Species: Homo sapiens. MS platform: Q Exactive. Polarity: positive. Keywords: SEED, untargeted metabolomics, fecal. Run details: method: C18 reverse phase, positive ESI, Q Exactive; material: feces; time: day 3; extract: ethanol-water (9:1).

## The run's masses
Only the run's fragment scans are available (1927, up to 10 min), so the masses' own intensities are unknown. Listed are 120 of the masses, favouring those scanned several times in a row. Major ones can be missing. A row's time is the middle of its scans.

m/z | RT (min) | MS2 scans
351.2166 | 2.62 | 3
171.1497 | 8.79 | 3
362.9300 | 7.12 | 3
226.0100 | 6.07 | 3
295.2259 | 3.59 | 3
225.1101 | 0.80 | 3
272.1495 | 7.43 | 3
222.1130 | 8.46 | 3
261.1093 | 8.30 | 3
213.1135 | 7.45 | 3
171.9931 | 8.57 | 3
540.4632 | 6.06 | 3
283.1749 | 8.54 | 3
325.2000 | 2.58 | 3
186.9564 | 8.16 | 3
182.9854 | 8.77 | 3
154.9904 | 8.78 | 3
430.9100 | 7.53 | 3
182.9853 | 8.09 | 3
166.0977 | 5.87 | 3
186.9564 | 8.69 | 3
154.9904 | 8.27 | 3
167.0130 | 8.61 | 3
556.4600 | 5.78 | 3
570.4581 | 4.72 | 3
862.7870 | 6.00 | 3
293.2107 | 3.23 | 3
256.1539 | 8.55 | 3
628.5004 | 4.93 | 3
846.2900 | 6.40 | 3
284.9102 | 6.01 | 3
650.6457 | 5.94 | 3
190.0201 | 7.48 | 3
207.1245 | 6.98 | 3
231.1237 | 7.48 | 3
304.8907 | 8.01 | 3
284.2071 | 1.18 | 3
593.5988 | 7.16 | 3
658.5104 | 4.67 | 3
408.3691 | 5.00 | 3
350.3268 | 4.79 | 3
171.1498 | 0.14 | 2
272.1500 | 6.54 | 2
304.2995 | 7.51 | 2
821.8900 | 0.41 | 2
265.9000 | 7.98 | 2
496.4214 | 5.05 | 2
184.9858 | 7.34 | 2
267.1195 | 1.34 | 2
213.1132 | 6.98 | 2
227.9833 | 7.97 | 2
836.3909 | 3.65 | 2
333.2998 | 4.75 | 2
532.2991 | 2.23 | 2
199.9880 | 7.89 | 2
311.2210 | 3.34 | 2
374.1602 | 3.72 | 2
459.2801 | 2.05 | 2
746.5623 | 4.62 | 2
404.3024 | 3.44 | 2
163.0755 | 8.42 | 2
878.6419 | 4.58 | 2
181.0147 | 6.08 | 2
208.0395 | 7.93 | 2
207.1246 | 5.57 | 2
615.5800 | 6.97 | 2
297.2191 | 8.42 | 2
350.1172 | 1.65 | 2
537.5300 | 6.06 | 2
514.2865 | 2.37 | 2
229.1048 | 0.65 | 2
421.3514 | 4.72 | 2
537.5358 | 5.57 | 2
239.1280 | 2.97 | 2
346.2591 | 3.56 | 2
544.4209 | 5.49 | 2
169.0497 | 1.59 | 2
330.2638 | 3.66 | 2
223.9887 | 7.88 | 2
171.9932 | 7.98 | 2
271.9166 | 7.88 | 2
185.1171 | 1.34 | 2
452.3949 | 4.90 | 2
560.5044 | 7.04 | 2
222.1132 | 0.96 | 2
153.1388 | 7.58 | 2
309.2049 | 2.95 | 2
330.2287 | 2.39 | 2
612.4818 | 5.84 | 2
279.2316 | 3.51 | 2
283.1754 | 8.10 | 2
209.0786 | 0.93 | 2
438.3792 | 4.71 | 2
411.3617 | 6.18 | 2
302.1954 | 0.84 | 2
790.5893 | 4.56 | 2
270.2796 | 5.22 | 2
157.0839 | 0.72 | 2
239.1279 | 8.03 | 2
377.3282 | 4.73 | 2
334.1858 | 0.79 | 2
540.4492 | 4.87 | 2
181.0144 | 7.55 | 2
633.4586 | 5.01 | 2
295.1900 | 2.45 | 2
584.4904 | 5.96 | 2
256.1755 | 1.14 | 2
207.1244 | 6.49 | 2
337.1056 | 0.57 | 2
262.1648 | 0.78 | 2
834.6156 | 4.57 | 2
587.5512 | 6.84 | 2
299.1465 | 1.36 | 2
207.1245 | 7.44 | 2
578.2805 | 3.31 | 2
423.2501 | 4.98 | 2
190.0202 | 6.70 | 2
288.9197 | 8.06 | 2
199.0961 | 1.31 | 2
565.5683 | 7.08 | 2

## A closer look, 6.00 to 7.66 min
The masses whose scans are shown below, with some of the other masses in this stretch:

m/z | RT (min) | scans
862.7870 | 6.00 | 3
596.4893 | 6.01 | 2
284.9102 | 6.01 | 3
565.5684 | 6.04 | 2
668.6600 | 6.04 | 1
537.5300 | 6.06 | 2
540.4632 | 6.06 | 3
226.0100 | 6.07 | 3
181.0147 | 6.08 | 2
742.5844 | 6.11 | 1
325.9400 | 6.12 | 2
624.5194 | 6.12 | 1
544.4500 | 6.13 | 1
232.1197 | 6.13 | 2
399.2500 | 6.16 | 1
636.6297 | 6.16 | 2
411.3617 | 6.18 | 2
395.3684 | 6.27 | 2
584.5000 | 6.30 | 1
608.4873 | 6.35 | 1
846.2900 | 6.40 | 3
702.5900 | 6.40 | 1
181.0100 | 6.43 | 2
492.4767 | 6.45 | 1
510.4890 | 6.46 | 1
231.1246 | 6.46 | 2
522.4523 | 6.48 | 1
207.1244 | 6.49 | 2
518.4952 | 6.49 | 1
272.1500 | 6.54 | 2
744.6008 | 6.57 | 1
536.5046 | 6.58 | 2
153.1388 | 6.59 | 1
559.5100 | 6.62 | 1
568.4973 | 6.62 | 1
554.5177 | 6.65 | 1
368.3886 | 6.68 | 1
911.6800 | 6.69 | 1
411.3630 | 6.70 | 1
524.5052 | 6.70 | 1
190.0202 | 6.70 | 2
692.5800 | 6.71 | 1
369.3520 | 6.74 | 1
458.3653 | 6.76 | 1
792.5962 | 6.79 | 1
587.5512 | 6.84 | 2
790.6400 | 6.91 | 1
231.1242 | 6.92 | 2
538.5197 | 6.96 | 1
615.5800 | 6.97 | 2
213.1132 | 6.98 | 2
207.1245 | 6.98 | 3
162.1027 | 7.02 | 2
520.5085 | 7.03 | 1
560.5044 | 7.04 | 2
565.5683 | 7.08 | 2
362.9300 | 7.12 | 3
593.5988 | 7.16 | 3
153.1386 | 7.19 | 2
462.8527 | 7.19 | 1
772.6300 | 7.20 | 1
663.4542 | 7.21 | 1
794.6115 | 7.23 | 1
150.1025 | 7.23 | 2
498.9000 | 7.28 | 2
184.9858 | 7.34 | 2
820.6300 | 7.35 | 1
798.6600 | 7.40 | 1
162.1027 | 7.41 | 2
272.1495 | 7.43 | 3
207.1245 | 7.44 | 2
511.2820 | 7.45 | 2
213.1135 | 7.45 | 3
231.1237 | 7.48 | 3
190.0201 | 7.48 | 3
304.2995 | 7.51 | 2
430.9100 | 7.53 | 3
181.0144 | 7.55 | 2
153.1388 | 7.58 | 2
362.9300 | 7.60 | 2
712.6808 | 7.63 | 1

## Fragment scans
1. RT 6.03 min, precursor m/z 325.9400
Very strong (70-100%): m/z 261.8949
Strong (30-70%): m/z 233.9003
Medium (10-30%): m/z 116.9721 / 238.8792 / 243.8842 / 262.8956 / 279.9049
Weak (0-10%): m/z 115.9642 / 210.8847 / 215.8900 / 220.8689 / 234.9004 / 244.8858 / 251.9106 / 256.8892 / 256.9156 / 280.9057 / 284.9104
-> Likely inorganic or metal-containing ion.

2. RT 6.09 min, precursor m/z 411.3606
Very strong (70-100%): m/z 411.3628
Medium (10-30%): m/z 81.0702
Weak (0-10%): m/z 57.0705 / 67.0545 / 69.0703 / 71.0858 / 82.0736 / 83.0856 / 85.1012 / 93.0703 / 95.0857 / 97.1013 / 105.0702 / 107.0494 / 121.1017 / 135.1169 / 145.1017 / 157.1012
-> Ion C29H47O+, likely [M+H]+ of C29H46O; structure open. Class: Steroids and steroid derivatives.
Candidates, with the chance of each:
  Stigmasta-3,5-dien-7-one, CCC(CCC(C)C1CCC2C3C(=O)C=C4C=CCCC4(C)C3CCC12C)C(C)C as [M+H]+: 0.32
  CCC(CCC(C)C1CCC2C3C(=O)C=C4CC(O)CCC4(C)C3CCC12C)C(C)C as [M+H-H2O]+: 0.06
  Stigmasta-4,6-dien-3-one, CCC(CCC(C)C1CCC2C3C=CC4=CC(=O)CCC4(C)C3CCC12C)C(C)C as [M+H]+: 0.04
  other: 0.58
Peak formulas, by exact mass:
  57.0705: C4H9+
  67.0545: C5H7+
  69.0703: C5H9+
  71.0858: C5H11+
  81.0702: C6H9+
  83.0856: C6H11+
  85.1012: C6H13+
  93.0703: C7H9+
  95.0857: C7H11+
  97.1013: C7H13+
  105.0702: C8H9+
  107.0494: C7H7O+
  121.1017: C9H13+
  135.1169: C10H15+
  145.1017: C11H13+
  157.1012: C12H13+
  411.3628: C29H47O+ precursor

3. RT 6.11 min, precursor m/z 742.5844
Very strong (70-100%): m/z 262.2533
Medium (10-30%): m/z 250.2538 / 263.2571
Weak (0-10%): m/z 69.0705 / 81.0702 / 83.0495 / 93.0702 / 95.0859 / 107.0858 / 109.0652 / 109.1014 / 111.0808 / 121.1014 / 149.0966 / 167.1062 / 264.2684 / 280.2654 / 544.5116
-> Ion C42H80NO9+, likely [M+H]+ of C42H79NO9; structure open. Class: Sphingolipids.
Peak formulas, by exact mass:
  69.0705: C5H9+
  81.0702: C6H9+
  83.0495: C5H7O+
  93.0702: C7H9+
  95.0859: C7H11+
  107.0858: C8H11+
  109.0652: C7H9O+
  109.1014: C8H13+
  111.0808: C7H11O+
  121.1014: C9H13+
  149.0966: C10H13O+
  167.1062: C10H15O2+
  250.2538: C17H32N+
  262.2533: C18H32N+
  264.2684: C18H34N+
  280.2654: C18H34NO+
  544.5116: C36H66NO2+

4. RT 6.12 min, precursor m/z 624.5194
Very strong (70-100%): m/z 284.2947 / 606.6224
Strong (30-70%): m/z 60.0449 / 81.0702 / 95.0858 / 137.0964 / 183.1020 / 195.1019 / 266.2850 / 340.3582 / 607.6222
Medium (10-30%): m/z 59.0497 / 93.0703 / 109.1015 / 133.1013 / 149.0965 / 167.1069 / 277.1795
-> Best ion formula, uncertain: C37H70NO6+.
Peak formulas, by exact mass:
  59.0497: C3H7O+
  60.0449: C2H6NO+
  81.0702: C6H9+
  93.0703: C7H9+
  95.0858: C7H11+
  109.1015: C8H13+
  133.1013: C10H13+
  137.0964: C9H13O+
  149.0965: C10H13O+
  167.1069: C10H15O2+
  183.1020: C10H15O3+
  195.1019: C11H15O3+
  266.2850: C18H36N+
  277.1795: C17H25O3+
  284.2947: C18H38NO+
  340.3582: C22H46NO+

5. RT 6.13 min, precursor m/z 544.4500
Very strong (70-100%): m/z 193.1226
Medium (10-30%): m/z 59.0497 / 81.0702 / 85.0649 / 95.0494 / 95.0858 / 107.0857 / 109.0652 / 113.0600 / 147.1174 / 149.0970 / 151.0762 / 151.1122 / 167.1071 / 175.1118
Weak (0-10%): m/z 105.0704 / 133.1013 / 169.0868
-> By mass alone: 169.0868 C9H13O3+, 151.1122 C10H15O+, 151.0762 C9H11O2+, 149.0970 C10H13O+, 147.1174 C11H15+, 133.1013 C10H13+, 113.0600 C6H9O2+, 109.0652 C7H9O+, 107.0857 C8H11+, 105.0704 C8H9+, 95.0858 C7H11+, 95.0494 C6H7O+, 81.0702 C6H9+, 59.0497 C3H7O+. Ranked ion formulas (unconfirmed): C31H63NO4P+ 0.21.

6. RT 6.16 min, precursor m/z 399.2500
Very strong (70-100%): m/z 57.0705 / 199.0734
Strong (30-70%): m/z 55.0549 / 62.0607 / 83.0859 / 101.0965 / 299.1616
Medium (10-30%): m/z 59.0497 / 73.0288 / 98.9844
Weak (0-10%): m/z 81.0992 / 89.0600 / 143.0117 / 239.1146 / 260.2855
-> The ion is C18H40O7P+. Class: Organic phosphoric acids and derivatives.
Peak formulas, by exact mass:
  55.0549: C4H7+
  57.0705: C4H9+
  59.0497: C3H7O+
  73.0288: C3H5O2+
  83.0859: C6H11+
  89.0600: C4H9O2+
  98.9844: H4O4P+
  101.0965: C6H13O+
  199.0734: C6H16O5P+
  299.1616: C12H28O6P+

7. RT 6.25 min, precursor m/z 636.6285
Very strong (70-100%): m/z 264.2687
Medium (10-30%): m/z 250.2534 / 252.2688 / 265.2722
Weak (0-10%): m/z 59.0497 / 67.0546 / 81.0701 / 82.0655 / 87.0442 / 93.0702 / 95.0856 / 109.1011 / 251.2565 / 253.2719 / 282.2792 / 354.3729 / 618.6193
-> Cer 18:1;O2/23:0, C41H81NO3, [M+H]+; ceramide by its class-specific fragments.
Peak formulas, by exact mass:
  250.2534: C17H32N+
  252.2688: C17H34N+
  264.2687: C18H34N+
  282.2792: C18H36NO+

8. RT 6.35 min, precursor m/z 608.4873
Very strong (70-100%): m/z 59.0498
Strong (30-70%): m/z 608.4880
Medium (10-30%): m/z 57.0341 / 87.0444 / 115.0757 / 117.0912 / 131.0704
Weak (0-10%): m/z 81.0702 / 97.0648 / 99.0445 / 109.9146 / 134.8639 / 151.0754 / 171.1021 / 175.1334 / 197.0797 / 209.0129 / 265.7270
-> Best ion formula, uncertain: C34H67NNaO6+. Another ion of the same compound would help confirm this.
Peak formulas, by exact mass:
  57.0341: C3H5O+
  59.0498: C3H7O+
  81.0702: C6H9+
  87.0444: C4H7O2+
  115.0757: C6H11O2+
  117.0912: C6H13O2+
  131.0704: C6H11O3+
  151.0754: C9H11O2+
  171.1021: C9H15O3+
  175.1334: C9H19O3+
  608.4880: C34H67NNaO6+ precursor

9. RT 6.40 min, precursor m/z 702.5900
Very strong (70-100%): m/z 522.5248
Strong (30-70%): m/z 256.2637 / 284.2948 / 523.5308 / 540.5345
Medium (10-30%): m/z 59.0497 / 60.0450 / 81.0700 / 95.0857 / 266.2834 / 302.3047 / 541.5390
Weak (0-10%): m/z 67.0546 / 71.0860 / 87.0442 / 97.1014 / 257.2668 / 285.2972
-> Ion C40H80NO8+, likely [M+H]+ of C40H79NO8; structure open.
Peak formulas, by exact mass:
  59.0497: C3H7O+
  60.0450: C2H6NO+
  67.0546: C5H7+
  71.0860: C5H11+
  81.0700: C6H9+
  87.0442: C4H7O2+
  95.0857: C7H11+
  97.1014: C7H13+
  256.2637: C16H34NO+
  266.2834: C18H36N+
  284.2948: C18H38NO+
  302.3047: C18H40NO2+
  522.5248: C34H68NO2+
  540.5345: C34H70NO3+

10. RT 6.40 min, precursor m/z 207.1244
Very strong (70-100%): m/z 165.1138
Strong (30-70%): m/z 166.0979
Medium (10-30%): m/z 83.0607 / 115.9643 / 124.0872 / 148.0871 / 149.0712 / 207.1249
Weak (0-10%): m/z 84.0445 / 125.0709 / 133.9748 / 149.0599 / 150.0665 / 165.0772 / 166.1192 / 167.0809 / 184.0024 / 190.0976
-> The ion is C10H15N4O+.
Peak formulas, by exact mass:
  83.0607: C4H7N2+
  124.0872: C6H10N3+
  125.0709: C6H9N2O+
  148.0871: C8H10N3+
  149.0712: C8H9N2O+
  150.0665: C7H8N3O+
  165.1138: C8H13N4+
  166.0979: C8H12N3O+
  190.0976: C10H12N3O+
  207.1249: C10H15N4O+ precursor

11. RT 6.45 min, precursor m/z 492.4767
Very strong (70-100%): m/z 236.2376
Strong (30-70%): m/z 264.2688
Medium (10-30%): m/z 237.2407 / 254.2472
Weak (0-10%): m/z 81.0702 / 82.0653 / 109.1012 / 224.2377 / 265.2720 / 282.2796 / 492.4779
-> Fragments are those of a ceramide. Mass fits Cer 32:1;O2, C32H63NO3, as [M+H-H2O]+.
Peak formulas, by exact mass:
  224.2377: C15H30N+
  236.2376: C16H30N+
  254.2472: C16H32NO+
  264.2688: C18H34N+
  282.2796: C18H36NO+
  492.4779: C32H62NO2+ precursor

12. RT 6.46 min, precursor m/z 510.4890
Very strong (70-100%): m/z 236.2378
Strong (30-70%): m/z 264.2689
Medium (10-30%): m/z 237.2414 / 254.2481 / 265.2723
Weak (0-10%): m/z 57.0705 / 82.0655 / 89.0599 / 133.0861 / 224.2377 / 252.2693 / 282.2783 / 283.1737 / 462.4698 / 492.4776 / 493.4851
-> Elutes with scan 11, and together they fit one molecule, C32H63NO3, as [M+H-H2O]+ there and [M+H]+ here. Cer 32:1;O2, C32H63NO3, [M+H]+; ceramide by its class-specific fragments.
Peak formulas, by exact mass:
  82.0655: C5H8N+
  224.2377: C15H30N+
  236.2378: C16H30N+
  252.2693: C17H34N+
  254.2481: C16H32NO+
  264.2689: C18H34N+
  282.2783: C18H36NO+
  492.4776: C32H62NO2+

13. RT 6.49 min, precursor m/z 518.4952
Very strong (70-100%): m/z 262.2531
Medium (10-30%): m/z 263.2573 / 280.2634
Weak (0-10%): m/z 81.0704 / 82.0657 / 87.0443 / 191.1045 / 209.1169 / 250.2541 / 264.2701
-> Ion C34H64NO2+, likely [M+H-H2O]+ of C34H65NO3; structure open.
Peak formulas, by exact mass:
  87.0443: C4H7O2+
  250.2541: C17H32N+
  262.2531: C18H32N+
  280.2634: C18H34NO+

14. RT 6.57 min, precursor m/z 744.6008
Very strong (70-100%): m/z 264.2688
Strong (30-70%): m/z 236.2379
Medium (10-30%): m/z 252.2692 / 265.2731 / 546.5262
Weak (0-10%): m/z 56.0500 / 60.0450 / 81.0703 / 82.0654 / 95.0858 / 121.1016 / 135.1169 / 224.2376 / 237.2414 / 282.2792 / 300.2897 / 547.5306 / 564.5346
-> Ion C42H82NO9+, likely [M+H]+ of C42H81NO9; structure open. Class: Sphingolipids.
Peak formulas, by exact mass:
  81.0703: C6H9+
  95.0858: C7H11+
  236.2379: C16H30N+
  252.2692: C17H34N+
  264.2688: C18H34N+
  282.2792: C18H36NO+
  546.5262: C36H68NO2+
  564.5346: C36H70NO3+

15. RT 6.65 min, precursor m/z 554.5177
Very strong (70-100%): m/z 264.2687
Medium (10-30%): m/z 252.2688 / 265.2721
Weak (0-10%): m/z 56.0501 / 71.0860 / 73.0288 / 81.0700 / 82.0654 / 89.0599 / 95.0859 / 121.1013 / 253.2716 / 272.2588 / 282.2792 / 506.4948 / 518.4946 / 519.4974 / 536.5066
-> Ion C34H68NO4+, likely [M+H]+ of C34H67NO4; structure open.
Peak formulas, by exact mass:
  56.0501: C3H6N+
  252.2688: C17H34N+
  264.2687: C18H34N+
  282.2792: C18H36NO+
  518.4946: C34H64NO2+

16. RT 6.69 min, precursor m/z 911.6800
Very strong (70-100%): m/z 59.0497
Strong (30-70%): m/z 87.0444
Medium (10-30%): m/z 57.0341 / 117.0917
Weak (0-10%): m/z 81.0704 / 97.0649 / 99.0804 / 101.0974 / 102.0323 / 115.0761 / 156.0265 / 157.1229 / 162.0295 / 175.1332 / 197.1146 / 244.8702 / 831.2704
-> By mass alone: 157.1229 C9H17O2+, 117.0917 C6H13O2+, 115.0761 C6H11O2+, 87.0444 C4H7O2+, 59.0497 C3H7O+, 57.0341 C3H5O+.

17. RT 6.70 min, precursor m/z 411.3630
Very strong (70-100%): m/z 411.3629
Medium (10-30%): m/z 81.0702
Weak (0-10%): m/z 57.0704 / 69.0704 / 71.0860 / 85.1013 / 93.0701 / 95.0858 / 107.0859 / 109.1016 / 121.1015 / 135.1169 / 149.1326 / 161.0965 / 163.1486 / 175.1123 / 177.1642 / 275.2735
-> Ion C29H47O+, likely [M+H]+ of C29H46O; structure open. Class: Steroids and steroid derivatives.
Candidates for C29H46O [M+H]+, with the chance of each:
  CCC(CCC(C)C1CCC2C3CC=C4CC(=O)C=CC4(C)C3CCC12C)C(C)C: 0.19
  Stigmasta-3,5-dien-7-one, CCC(CCC(C)C1CCC2C3C(=O)C=C4C=CCCC4(C)C3CCC12C)C(C)C: 0.12
  CCC(CCC(C)C1CCC2C3CC(=O)C4=CC=CCC4(C)C3CCC12C)C(C)C: 0.03
  other: 0.66
Peak formulas, by exact mass:
  57.0704: C4H9+
  69.0704: C5H9+
  71.0860: C5H11+
  81.0702: C6H9+
  85.1013: C6H13+
  93.0701: C7H9+
  95.0858: C7H11+
  107.0859: C8H11+
  109.1016: C8H13+
  121.1015: C9H13+
  135.1169: C10H15+
  149.1326: C11H17+
  161.0965: C11H13O+
  163.1486: C12H19+
  175.1123: C12H15O+
  177.1642: C13H21+
  275.2735: C20H35+
  411.3629: C29H47O+ precursor

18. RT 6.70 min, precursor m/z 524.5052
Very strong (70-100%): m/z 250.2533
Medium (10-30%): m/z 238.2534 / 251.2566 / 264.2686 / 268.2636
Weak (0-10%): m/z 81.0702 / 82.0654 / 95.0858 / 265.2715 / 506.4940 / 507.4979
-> Ion C33H66NO3+, likely [M+H]+ of C33H65NO3; structure open. Class: Sphingolipids.
Peak formulas, by exact mass:
  238.2534: C16H32N+
  250.2533: C17H32N+
  264.2686: C18H34N+
  268.2636: C17H34NO+
  506.4940: C33H64NO2+

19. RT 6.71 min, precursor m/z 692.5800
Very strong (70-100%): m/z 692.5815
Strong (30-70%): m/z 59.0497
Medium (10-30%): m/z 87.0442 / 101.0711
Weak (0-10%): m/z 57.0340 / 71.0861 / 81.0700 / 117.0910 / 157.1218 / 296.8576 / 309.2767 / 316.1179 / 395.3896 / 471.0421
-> By mass alone: 101.0711 C4H9N2O+, 87.0442 C4H7O2+, 81.0700 C6H9+, 71.0861 C5H11+, 59.0497 C3H7O+, 57.0340 C3H5O+.

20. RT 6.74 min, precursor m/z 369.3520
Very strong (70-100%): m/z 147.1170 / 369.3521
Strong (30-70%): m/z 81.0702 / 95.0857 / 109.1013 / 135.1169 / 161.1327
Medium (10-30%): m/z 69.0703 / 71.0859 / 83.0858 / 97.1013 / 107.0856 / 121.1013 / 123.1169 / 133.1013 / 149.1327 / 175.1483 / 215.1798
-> The ion is C27H45+. Class: Steroids and steroid derivatives.
Peak formulas, by exact mass:
  69.0703: C5H9+
  71.0859: C5H11+
  81.0702: C6H9+
  83.0858: C6H11+
  95.0857: C7H11+
  97.1013: C7H13+
  107.0856: C8H11+
  109.1013: C8H13+
  121.1013: C9H13+
  123.1169: C9H15+
  133.1013: C10H13+
  135.1169: C10H15+
  147.1170: C11H15+
  149.1327: C11H17+
  161.1327: C12H17+
  175.1483: C13H19+
  215.1798: C16H23+
  369.3521: C27H45+ precursor

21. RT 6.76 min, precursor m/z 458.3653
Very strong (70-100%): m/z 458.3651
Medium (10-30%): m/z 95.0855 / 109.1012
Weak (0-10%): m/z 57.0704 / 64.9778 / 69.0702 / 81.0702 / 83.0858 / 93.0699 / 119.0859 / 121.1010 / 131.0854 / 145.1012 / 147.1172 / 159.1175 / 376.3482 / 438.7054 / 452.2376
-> Best ion formula, uncertain: C29H48NO3+. This scan alone may not settle the call.
Peak formulas, by exact mass:
  57.0704: C4H9+
  69.0702: C5H9+
  81.0702: C6H9+
  83.0858: C6H11+
  93.0699: C7H9+
  95.0855: C7H11+
  109.1012: C8H13+
  119.0859: C9H11+
  121.1010: C9H13+
  131.0854: C10H11+
  145.1012: C11H13+
  147.1172: C11H15+
  159.1175: C12H15+
  458.3651: C29H48NO3+ precursor

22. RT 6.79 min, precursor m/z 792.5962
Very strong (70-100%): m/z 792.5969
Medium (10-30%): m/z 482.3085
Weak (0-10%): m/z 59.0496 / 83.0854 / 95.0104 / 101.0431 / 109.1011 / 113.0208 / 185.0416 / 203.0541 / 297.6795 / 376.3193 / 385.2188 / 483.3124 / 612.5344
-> Ion C44H83NNaO9+, likely [M+Na]+ of C44H83NO9; structure open. Class: Sphingolipids.
Peak formulas, by exact mass:
  59.0496: C3H7O+
  83.0854: C6H11+
  95.0104: C3H4NaO2+
  109.1011: C8H13+
  113.0208: C3H6NaO3+
  185.0416: C6H10NaO5+
  203.0541: C8H11O6+
  482.3085: C24H45NNaO7+
  612.5344: C38H71NNaO3+
  792.5969: C44H83NNaO9+ precursor

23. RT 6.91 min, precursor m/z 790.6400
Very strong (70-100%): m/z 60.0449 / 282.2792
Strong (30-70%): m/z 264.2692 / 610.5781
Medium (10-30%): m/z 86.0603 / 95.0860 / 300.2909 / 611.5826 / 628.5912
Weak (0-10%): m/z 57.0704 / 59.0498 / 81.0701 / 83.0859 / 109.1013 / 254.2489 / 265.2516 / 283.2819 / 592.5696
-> Ion C44H88NO10+, likely [M+H]+ of C44H87NO10; structure open.
Peak formulas, by exact mass:
  57.0704: C4H9+
  59.0498: C3H7O+
  60.0449: C2H6NO+
  81.0701: C6H9+
  83.0859: C6H11+
  86.0603: C4H8NO+
  95.0860: C7H11+
  109.1013: C8H13+
  254.2489: C16H32NO+
  264.2692: C18H34N+
  265.2516: C18H33O+
  282.2792: C18H36NO+
  300.2909: C18H38NO2+
  592.5696: C38H74NO3+
  610.5781: C38H76NO4+
  628.5912: C38H78NO5+

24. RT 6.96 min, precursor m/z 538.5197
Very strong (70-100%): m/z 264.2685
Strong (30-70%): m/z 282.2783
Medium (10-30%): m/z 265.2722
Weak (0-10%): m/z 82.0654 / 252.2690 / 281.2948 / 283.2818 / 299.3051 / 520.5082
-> Lipid: Cer 18:1;O2/16:0 (C34H67NO3, [M+H]+). Double-bond positions are not determined.
Peak formulas, by exact mass:
  252.2690: C17H34N+
  264.2685: C18H34N+
  282.2783: C18H36NO+
  520.5082: C34H66NO2+

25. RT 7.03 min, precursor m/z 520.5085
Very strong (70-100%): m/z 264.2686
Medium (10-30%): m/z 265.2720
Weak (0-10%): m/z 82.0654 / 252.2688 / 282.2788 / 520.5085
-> Elutes with scan 24, and together they fit one molecule, C34H67NO3, as [M+H]+ there and [M+H-H2O]+ here. Lipid: Cer 18:1;O2/16:0 (C34H67NO3, [M+H-H2O]+). Double-bond positions are not determined.
Peak formulas, by exact mass:
  82.0654: C5H8N+
  252.2688: C17H34N+
  264.2686: C18H34N+
  282.2788: C18H36NO+
  520.5085: C34H66NO2+ precursor

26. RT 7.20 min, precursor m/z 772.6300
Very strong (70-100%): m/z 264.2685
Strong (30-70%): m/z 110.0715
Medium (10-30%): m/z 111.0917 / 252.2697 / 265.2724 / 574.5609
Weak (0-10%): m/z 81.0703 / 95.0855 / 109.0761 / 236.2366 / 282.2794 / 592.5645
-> Ion C44H86NO9+, likely [M+H]+ of C44H85NO9; structure open. Class: Fatty Acyls.
Peak formulas, by exact mass:
  236.2366: C16H30N+
  252.2697: C17H34N+
  264.2685: C18H34N+
  282.2794: C18H36NO+
  592.5645: C38H74NO3+

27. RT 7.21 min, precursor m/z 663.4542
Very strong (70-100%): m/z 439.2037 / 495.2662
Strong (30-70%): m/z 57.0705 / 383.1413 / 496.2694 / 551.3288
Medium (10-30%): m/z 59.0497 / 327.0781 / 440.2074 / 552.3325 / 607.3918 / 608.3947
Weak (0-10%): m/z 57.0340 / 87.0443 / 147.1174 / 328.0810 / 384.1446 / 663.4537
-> [M+H]+ of Tris(2,4-di-tert-butylphenyl)phosphate (C42H63O4P); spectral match. CC(C)(C)c1cc(C(C)(C)C)ccc1OP(=O)(Oc1ccc(C(C)(C)C)cc1C(C)(C)C)Oc1ccc(C(C)(C)C)cc1C(C)(C)C. Class: Organic phosphoric acids and derivatives.
Peak formulas, by exact mass:
  327.0781: C18H16O4P+
  383.1413: C22H24O4P+
  439.2037: C26H32O4P+
  495.2662: C30H40O4P+
  551.3288: C34H48O4P+
  607.3918: C38H56O4P+
  663.4537: C42H64O4P+ precursor

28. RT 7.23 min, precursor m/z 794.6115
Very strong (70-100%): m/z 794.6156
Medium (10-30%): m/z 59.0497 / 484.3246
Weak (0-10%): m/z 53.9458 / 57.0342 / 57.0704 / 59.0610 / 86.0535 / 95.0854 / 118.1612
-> Elutes with scan 26, and together they fit one molecule, C44H85NO9, as [M+H]+ there and [M+Na]+ here. [M+Na]+ of HexCer 38:1;O3, C44H85NO9. Another ion of the same compound would help confirm this.
Peak formulas, by exact mass:
  57.0342: C3H5O+
  57.0704: C4H9+
  59.0497: C3H7O+
  95.0854: C7H11+
  794.6156: C44H85NNaO9+ precursor

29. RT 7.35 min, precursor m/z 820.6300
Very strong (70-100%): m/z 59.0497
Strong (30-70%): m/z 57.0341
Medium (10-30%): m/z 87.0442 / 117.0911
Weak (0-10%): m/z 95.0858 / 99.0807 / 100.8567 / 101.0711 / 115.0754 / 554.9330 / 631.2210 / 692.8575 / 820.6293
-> A weak lead: HexCer 40:2;O3, C46H87NO9, [M+Na]+. Another ion of the same compound would help confirm this.
Peak formulas, by exact mass:
  57.0341: C3H5O+
  59.0497: C3H7O+
  87.0442: C4H7O2+
  95.0858: C7H11+
  99.0807: C6H11O+
  115.0754: C6H11O2+
  117.0911: C6H13O2+
  820.6293: C46H87NNaO9+ precursor

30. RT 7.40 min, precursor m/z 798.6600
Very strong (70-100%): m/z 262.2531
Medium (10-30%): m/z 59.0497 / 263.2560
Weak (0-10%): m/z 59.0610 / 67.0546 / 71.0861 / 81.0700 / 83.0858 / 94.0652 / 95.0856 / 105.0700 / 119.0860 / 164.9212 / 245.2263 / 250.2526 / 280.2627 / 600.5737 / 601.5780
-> By mass alone: 95.0856 C7H11+, 67.0546 C5H7+, 59.0610 C2H7N2+, 59.0497 C3H7O+.

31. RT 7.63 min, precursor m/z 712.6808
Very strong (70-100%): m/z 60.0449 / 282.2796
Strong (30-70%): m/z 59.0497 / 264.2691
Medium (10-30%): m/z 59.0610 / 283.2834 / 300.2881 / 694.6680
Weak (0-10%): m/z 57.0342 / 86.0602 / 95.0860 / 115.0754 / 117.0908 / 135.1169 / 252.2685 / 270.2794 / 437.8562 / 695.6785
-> The ion is C44H90NO5+. Class: Sphingolipids.
Peak formulas, by exact mass:
  57.0342: C3H5O+
  59.0497: C3H7O+
  60.0449: C2H6NO+
  86.0602: C4H8NO+
  95.0860: C7H11+
  115.0754: C6H11O2+
  117.0908: C6H13O2+
  135.1169: C10H15+
  252.2685: C17H34N+
  264.2691: C18H34N+
  270.2794: C17H36NO+
  282.2796: C18H36NO+
  694.6680: C44H88NO4+

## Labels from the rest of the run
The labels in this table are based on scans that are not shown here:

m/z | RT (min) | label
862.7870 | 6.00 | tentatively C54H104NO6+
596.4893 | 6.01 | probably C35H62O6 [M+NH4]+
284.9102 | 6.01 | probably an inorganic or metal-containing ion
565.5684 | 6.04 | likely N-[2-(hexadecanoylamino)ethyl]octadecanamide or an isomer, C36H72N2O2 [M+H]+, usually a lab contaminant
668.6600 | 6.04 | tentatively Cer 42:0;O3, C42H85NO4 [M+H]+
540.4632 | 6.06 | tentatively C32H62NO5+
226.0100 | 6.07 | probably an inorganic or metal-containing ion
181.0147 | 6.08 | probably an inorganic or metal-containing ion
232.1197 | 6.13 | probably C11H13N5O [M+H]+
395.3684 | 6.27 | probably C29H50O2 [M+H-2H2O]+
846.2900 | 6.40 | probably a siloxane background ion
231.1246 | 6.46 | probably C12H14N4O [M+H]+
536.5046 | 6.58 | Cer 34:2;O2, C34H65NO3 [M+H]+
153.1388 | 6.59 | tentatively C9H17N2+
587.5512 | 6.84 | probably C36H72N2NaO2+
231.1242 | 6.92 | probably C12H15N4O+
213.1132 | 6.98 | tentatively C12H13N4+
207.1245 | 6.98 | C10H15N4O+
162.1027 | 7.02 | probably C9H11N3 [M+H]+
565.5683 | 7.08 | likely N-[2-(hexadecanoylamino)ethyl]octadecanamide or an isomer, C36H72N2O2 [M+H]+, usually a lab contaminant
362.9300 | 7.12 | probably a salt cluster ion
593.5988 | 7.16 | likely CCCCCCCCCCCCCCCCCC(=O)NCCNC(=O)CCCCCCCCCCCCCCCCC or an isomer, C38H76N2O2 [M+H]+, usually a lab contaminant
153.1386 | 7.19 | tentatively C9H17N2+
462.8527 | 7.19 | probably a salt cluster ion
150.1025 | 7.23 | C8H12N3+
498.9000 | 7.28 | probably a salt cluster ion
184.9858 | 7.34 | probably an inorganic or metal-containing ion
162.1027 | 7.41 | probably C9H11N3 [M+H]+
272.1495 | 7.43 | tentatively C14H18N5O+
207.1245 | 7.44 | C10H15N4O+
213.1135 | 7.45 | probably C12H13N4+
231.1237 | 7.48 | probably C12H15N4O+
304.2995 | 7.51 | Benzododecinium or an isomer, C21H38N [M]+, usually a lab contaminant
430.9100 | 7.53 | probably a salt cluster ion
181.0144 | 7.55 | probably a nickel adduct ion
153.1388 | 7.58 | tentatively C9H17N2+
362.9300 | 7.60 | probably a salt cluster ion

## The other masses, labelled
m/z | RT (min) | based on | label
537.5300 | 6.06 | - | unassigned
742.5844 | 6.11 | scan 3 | probably C42H79NO9 [M+H]+
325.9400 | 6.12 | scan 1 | probably an inorganic or metal-containing ion
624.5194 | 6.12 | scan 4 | tentatively C37H70NO6+
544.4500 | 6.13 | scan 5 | unassigned
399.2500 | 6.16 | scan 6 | C18H40O7P+
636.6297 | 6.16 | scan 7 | Cer 18:1;O2/23:0, C41H81NO3 [M+H]+
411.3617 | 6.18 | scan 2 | probably C29H46O [M+H]+
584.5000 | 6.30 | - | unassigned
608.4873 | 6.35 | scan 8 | tentatively C34H67NNaO6+
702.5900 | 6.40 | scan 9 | probably C40H79NO8 [M+H]+
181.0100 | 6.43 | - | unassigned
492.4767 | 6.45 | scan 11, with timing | probably [M+H-H2O]+ of the molecule that gives 510.4890 (Cer 32:1;O2)
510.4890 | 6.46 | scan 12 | Cer 32:1;O2, C32H63NO3 [M+H]+
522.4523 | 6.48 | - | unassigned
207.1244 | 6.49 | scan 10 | C10H15N4O+
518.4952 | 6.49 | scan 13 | probably C34H65NO3 [M+H-H2O]+
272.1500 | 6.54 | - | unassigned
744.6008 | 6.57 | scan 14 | probably C42H81NO9 [M+H]+
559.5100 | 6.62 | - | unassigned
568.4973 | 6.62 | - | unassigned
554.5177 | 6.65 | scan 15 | probably C34H67NO4 [M+H]+
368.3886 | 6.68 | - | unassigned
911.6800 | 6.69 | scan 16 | unassigned
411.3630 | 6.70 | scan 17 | probably C29H46O [M+H]+
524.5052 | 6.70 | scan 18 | probably C33H65NO3 [M+H]+
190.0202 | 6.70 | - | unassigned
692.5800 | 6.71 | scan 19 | unassigned
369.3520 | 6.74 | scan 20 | C27H45+
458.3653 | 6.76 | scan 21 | tentatively C29H48NO3+
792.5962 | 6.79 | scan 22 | probably C44H83NO9 [M+Na]+
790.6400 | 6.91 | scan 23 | probably C44H87NO10 [M+H]+
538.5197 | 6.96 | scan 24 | Cer 18:1;O2/16:0, C34H67NO3 [M+H]+
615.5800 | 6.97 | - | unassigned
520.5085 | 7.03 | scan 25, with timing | probably [M+H-H2O]+ of the molecule that gives 538.5197 (Cer 18:1;O2/16:0)
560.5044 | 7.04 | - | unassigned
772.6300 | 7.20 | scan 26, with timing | probably [M+H]+ of the molecule that gives 794.6115 (likely HexCer 38:1;O3)
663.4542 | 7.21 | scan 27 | putatively Tris(2,4-di-tert-butylphenyl)phosphate, C42H63O4P [M+H]+, usually a lab contaminant
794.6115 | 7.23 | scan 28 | likely HexCer 38:1;O3, C44H85NO9 [M+Na]+
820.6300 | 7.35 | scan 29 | tentatively HexCer 40:2;O3, C46H87NO9 [M+Na]+
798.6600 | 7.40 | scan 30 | unassigned
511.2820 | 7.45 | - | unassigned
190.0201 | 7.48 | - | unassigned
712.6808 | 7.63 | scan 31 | C44H90NO5+

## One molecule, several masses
- At 6.46 min, 2 masses probably come from one molecule, Cer 32:1;O2 (C32H63NO3): 510.4890 [M+H]+ and 492.4767 [M+H-H2O]+.
- At 6.96 min, 2 masses probably come from one molecule, Cer 18:1;O2/16:0 (C34H67NO3): 538.5197 [M+H]+ and 520.5085 [M+H-H2O]+.
- At 7.23 min, 2 masses probably come from one molecule, likely HexCer 38:1;O3 (C44H85NO9): 794.6115 [M+Na]+ and 772.6300 [M+H]+.